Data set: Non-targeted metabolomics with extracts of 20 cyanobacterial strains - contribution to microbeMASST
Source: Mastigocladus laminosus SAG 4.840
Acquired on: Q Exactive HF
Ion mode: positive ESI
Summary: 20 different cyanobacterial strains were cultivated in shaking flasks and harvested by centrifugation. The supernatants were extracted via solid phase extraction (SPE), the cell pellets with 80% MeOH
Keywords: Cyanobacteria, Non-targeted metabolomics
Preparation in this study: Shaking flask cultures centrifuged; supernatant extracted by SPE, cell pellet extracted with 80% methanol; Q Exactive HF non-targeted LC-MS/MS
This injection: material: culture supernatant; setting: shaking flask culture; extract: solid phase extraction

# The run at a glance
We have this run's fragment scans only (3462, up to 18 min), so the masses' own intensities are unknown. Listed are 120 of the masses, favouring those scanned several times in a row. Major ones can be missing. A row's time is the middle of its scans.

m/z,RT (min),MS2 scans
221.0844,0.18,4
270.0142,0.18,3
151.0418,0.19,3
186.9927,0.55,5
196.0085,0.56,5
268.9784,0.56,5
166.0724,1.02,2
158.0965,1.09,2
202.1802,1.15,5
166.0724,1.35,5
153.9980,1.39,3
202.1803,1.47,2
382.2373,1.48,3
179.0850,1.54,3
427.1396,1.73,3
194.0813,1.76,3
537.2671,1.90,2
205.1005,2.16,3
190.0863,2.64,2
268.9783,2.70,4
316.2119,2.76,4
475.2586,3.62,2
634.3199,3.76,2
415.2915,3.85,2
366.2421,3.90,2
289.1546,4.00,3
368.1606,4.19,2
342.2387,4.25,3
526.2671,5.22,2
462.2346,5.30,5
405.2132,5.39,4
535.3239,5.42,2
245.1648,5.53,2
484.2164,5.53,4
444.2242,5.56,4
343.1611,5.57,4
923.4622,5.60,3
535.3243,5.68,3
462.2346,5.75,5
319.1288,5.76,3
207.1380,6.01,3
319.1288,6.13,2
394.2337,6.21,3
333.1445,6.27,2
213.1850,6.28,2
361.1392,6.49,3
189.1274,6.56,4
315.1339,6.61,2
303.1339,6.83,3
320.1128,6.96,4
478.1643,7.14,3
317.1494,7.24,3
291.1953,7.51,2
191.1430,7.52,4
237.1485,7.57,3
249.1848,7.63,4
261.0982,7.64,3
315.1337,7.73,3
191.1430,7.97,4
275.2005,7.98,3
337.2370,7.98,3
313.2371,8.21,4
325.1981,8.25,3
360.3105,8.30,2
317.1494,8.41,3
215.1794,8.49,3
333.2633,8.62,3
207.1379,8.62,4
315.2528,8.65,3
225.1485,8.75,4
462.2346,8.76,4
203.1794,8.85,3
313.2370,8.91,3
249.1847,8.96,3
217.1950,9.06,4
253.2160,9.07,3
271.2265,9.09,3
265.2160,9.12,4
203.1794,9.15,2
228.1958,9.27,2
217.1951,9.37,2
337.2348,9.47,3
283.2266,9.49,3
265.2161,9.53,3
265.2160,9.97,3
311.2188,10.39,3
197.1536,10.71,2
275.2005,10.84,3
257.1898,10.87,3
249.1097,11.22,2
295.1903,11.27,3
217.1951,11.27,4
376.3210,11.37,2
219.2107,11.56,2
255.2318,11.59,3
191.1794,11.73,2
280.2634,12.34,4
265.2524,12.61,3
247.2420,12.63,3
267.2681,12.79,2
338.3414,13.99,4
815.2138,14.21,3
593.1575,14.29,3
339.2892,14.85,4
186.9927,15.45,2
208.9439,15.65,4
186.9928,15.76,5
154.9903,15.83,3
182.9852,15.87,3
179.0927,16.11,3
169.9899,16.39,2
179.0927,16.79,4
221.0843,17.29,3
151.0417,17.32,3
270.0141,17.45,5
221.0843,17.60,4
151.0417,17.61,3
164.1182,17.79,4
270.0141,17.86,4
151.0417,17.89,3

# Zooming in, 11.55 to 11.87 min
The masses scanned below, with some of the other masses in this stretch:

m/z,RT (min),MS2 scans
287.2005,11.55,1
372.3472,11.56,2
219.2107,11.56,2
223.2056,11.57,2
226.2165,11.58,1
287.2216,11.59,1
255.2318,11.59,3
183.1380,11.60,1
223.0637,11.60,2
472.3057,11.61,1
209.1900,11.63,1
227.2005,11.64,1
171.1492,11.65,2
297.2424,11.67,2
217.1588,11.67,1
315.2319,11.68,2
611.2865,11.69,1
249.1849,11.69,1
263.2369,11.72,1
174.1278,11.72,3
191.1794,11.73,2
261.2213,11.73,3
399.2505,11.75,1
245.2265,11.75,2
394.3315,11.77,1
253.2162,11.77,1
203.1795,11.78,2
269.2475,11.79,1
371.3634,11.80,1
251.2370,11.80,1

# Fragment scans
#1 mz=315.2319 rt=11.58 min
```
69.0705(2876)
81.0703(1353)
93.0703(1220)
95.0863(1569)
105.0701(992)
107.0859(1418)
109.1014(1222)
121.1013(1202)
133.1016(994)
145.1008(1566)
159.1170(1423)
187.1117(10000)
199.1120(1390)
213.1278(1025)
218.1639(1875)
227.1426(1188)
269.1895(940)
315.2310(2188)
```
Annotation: The ion is C21H31O2+. Estimated probability 1.00.

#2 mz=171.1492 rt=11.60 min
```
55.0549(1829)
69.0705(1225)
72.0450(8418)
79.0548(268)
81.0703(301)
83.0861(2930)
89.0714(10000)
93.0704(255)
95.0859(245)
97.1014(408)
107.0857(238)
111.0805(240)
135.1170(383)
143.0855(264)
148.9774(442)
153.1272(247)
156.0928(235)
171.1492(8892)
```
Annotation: C9H19N2O+; most likely C9H18N2O as [M+H]+. No structure assigned. Estimated probability 0.91.
Possible structures for C9H18N2O [M+H]+ (probability):
  3-Cyclohexyl-1,1-dimethylurea, CN(C)C(=O)NC1CCCCC1: 0.49
  not listed: 0.51

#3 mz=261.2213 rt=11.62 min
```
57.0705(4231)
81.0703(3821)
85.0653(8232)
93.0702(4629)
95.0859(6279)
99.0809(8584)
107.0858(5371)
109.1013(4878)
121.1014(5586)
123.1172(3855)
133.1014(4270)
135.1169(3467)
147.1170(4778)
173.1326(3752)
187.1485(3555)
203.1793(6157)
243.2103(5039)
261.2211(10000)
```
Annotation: The ion is C18H29O+. Estimated probability 1.00.

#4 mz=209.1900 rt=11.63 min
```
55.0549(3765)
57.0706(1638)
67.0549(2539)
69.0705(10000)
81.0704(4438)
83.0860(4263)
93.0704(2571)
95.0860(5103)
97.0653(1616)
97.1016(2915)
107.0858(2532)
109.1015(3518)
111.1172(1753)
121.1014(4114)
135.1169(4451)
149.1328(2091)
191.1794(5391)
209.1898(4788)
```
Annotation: The ion is C14H25O+. Estimated probability 1.00. Class: Fatty Acyls.

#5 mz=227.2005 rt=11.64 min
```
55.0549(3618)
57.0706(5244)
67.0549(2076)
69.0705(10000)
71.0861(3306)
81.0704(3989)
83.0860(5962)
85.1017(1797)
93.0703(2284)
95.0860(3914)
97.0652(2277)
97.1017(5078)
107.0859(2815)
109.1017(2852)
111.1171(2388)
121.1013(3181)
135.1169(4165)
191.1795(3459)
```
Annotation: The ion is C14H27O2+. Estimated probability 1.00.

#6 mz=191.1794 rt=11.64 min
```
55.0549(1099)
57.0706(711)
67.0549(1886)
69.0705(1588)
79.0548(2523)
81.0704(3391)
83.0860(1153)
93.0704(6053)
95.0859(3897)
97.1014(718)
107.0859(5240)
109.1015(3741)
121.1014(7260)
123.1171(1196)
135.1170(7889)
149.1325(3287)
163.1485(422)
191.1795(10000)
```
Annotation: The ion is C14H23+. Estimated probability 1.00.

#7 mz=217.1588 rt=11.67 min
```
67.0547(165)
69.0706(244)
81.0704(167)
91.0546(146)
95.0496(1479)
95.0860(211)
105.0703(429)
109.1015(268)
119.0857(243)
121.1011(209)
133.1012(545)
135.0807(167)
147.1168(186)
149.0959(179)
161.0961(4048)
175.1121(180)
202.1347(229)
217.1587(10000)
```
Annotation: The ion is C15H21O+. Estimated probability 1.00.

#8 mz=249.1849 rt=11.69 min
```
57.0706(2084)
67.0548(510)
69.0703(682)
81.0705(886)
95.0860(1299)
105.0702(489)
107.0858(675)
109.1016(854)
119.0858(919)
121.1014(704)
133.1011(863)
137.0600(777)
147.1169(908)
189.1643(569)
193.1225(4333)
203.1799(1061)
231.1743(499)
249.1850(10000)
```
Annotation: C16H25O2+; most likely C16H24O2 as [M+H]+. No structure assigned. Estimated probability 0.94.

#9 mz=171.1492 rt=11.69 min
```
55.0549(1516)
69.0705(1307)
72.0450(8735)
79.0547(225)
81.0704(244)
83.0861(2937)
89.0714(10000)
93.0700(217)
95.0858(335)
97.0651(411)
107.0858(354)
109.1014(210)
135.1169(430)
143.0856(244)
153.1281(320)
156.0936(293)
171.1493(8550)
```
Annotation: C9H19N2O+; most likely C9H18N2O as [M+H]+. No structure assigned. Estimated probability 0.91.
Possible structures for C9H18N2O [M+H]+ (probability):
  3-Cyclohexyl-1,1-dimethylurea, CN(C)C(=O)NC1CCCCC1: 0.49
  not listed: 0.51

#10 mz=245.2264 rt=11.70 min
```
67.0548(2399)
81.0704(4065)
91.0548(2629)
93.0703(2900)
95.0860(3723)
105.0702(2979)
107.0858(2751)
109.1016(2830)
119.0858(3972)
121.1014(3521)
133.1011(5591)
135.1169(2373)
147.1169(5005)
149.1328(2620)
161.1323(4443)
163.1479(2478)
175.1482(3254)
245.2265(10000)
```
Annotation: The ion is C18H29+. Estimated probability 1.00.
Possible structures for C18H30O [M+H-H2O]+ (probability):
  octadeca-7,9,12,15-tetraen-6-ol, CCC=CCC=CCC=CC=CC(O)CCCCC: 0.38
  octadeca-3,6,10,12-tetraen-9-ol, CCC=CCC=CCC(O)C=CC=CCCCCC: 0.06
  octadeca-4,6,9,12-tetraen-3-ol, CCCCCC=CCC=CCC=CC=CC(O)CC: 0.04
  not listed: 0.52

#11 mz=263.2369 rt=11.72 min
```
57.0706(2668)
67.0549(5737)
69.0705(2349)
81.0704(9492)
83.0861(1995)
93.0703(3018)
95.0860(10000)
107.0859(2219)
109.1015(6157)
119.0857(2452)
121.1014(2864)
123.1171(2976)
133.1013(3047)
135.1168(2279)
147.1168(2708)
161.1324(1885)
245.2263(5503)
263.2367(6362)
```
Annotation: The ion is C18H31O+. Estimated probability 1.00. Class: Fatty Acyls.

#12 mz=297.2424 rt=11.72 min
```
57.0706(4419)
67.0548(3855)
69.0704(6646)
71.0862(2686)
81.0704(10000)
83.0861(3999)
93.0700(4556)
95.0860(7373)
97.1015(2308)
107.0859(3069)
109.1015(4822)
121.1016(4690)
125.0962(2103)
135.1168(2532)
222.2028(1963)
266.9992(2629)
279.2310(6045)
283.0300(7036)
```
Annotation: A weak lead: FA 18:1;O2, C18H34O4, [M+H-H2O]+. Estimated probability 0.52.

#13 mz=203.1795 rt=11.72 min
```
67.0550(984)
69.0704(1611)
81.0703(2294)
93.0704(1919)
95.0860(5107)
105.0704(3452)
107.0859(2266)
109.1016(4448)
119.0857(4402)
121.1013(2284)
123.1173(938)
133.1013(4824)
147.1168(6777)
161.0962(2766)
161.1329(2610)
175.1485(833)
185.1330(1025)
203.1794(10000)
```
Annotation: The ion is C15H23+. Estimated probability 1.00.

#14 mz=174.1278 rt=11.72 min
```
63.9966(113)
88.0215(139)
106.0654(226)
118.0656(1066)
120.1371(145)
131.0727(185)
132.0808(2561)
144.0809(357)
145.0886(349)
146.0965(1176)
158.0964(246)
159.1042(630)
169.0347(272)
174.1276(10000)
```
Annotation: [M+H]+ of C12H15N, probably 2,2,4-Trimethyl-1,2-dihydroquinoline, CC1=CC(C)(C)Nc2ccccc21. Estimated probability 0.86. Class: Quinolines and derivatives.
Possible structures for C12H15N [M+H]+ (probability):
  2,2,4-Trimethyl-1,2-dihydroquinoline, CC1=CC(C)(C)Nc2ccccc21: 0.86
  not listed: 0.14

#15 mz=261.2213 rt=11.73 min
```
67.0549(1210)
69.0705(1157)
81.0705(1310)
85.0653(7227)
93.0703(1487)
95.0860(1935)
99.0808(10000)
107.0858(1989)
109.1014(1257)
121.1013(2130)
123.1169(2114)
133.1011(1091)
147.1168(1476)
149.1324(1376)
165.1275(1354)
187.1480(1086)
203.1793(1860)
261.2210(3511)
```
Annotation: The ion is C18H29O+. Estimated probability 1.00.

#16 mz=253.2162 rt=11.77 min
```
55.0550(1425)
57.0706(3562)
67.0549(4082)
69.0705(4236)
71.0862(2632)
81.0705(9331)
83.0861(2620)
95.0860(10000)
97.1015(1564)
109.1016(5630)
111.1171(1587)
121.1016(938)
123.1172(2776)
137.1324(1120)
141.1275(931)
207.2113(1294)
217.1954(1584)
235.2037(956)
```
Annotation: The ion is C16H29O2+. Estimated probability 1.00. Class: Fatty Acyls.

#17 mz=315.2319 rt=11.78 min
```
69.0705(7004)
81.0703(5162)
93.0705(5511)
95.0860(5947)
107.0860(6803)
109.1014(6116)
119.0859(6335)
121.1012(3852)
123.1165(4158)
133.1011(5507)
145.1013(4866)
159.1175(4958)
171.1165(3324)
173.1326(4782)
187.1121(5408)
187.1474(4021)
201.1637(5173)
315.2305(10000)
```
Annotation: Tentative formulas, best first: C21H31O2+ 0.83. Low-mass fragments fit 119.0859 C9H11+, 109.1014 C8H13+, 107.0860 C8H11+, 95.0860 C7H11+, 69.0705 C5H9+.

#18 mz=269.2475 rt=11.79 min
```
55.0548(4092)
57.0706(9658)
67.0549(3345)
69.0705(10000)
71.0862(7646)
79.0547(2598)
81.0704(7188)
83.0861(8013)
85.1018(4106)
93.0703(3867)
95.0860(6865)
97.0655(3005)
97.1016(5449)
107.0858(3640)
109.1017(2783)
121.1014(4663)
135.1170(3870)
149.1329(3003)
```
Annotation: The ion is C17H33O2+. Estimated probability 1.00. Class: Fatty Acyls.
Possible structures for C17H34O3 [M+H-H2O]+ (probability):
  methyl 7-hydroxyhexadecanoate, CCCCCCCCCC(O)CCCCCC(=O)OC: 0.07
  methyl 10-hydroxyhexadecanoate, CCCCCCC(O)CCCCCCCCC(=O)OC: 0.07
  methyl 8-hydroxyhexadecanoate, CCCCCCCCC(O)CCCCCCC(=O)OC: 0.06
  methyl 6-hydroxyhexadecanoate, CCCCCCCCCCC(O)CCCCC(=O)OC: 0.05
  methyl 9-hydroxyhexadecanoate, CCCCCCCC(O)CCCCCCCC(=O)OC: 0.03
  not listed: 0.72

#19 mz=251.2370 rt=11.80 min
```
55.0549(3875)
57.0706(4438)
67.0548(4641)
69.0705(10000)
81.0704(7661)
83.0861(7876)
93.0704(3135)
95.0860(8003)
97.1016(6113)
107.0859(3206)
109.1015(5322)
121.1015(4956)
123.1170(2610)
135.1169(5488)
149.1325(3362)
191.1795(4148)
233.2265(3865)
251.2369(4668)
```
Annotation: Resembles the [M+H-H2O]+ spectrum of FA 18:1 (m/z 265.2526); the precursor differs by -CH2. (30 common, 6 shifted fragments) That gives C17H31O+.

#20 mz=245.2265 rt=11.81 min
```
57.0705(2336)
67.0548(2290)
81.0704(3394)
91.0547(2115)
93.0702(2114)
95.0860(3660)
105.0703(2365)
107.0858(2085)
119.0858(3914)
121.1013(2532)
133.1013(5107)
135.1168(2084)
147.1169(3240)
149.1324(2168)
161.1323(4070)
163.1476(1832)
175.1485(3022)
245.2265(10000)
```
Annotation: The ion is C18H29+. Estimated probability 1.00.
Possible structures for C18H30O [M+H-H2O]+ (probability):
  octadeca-7,9,12,15-tetraen-6-ol, CCC=CCC=CCC=CC=CC(O)CCCCC: 0.38
  octadeca-3,6,10,12-tetraen-9-ol, CCC=CCC=CCC(O)C=CC=CCCCCC: 0.06
  octadeca-4,6,9,12-tetraen-3-ol, CCCCCC=CCC=CCC=CC=CC(O)CC: 0.04
  not listed: 0.52

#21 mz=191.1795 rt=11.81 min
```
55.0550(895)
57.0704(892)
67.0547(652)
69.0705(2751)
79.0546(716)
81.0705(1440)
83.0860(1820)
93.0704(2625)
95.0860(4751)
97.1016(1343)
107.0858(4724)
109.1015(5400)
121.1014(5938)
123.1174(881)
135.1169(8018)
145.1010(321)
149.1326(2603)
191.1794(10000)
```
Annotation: The ion is C14H23+. Estimated probability 1.00.

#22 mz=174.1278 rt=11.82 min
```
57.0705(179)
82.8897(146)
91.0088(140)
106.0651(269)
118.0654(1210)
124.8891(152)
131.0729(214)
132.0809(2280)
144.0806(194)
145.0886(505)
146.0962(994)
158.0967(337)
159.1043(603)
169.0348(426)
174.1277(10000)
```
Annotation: [M+H]+ of C12H15N, probably 2,2,4-Trimethyl-1,2-dihydroquinoline, CC1=CC(C)(C)Nc2ccccc21. Estimated probability 0.85. Class: Quinolines and derivatives.
Possible structures for C12H15N [M+H]+ (probability):
  2,2,4-Trimethyl-1,2-dihydroquinoline, CC1=CC(C)(C)Nc2ccccc21: 0.85
  not listed: 0.15

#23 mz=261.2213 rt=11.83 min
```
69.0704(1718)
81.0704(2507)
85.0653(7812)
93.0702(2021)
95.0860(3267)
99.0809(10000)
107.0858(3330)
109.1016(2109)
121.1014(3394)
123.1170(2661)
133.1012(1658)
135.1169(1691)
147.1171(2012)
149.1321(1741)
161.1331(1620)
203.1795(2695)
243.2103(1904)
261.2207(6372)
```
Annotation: The ion is C18H29O+. Estimated probability 1.00.

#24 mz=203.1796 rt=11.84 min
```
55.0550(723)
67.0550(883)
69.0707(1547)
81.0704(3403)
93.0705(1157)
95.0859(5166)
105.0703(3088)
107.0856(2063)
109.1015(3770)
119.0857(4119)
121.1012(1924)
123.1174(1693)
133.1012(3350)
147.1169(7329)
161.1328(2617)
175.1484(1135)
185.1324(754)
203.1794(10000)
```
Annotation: The ion is C15H23+. Estimated probability 1.00.

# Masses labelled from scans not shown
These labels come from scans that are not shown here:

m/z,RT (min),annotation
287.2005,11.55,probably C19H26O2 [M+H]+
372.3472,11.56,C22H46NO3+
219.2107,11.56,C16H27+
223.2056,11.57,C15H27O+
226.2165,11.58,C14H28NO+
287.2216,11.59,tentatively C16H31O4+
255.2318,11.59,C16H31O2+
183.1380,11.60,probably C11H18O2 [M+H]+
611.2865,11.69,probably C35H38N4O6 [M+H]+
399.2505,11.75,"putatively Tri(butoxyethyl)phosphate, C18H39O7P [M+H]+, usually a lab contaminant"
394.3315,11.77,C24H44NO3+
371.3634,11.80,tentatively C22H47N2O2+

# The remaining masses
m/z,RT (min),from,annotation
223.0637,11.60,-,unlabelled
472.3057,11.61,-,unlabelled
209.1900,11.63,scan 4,C14H25O+
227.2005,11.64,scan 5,C14H27O2+
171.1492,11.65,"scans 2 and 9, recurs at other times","probably C9H18N2O [M+H]+ (perhaps background, or a peak's tail)"
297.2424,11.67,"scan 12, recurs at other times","tentatively FA 18:1;O2, C18H34O4 [M+H-H2O]+ (perhaps background, or a peak's tail)"
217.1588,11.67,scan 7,C15H21O+
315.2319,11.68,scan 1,C21H31O2+
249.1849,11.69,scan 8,probably C16H24O2 [M+H]+
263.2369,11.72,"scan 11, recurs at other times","C18H31O+ (perhaps background, or a peak's tail)"
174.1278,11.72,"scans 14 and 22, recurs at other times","likely 2,2,4-Trimethyl-1,2-dihydroquinoline, C12H15N [M+H]+, usually a lab contaminant (perhaps background, or a peak's tail)"
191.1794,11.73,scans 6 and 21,C14H23+
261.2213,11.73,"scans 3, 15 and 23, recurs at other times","C18H29O+ (perhaps background, or a peak's tail)"
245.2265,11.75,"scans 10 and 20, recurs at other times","C18H29+ (perhaps background, or a peak's tail)"
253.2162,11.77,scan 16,C16H29O2+
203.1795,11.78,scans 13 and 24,C15H23+
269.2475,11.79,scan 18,C17H33O2+
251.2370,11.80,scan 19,C17H31O+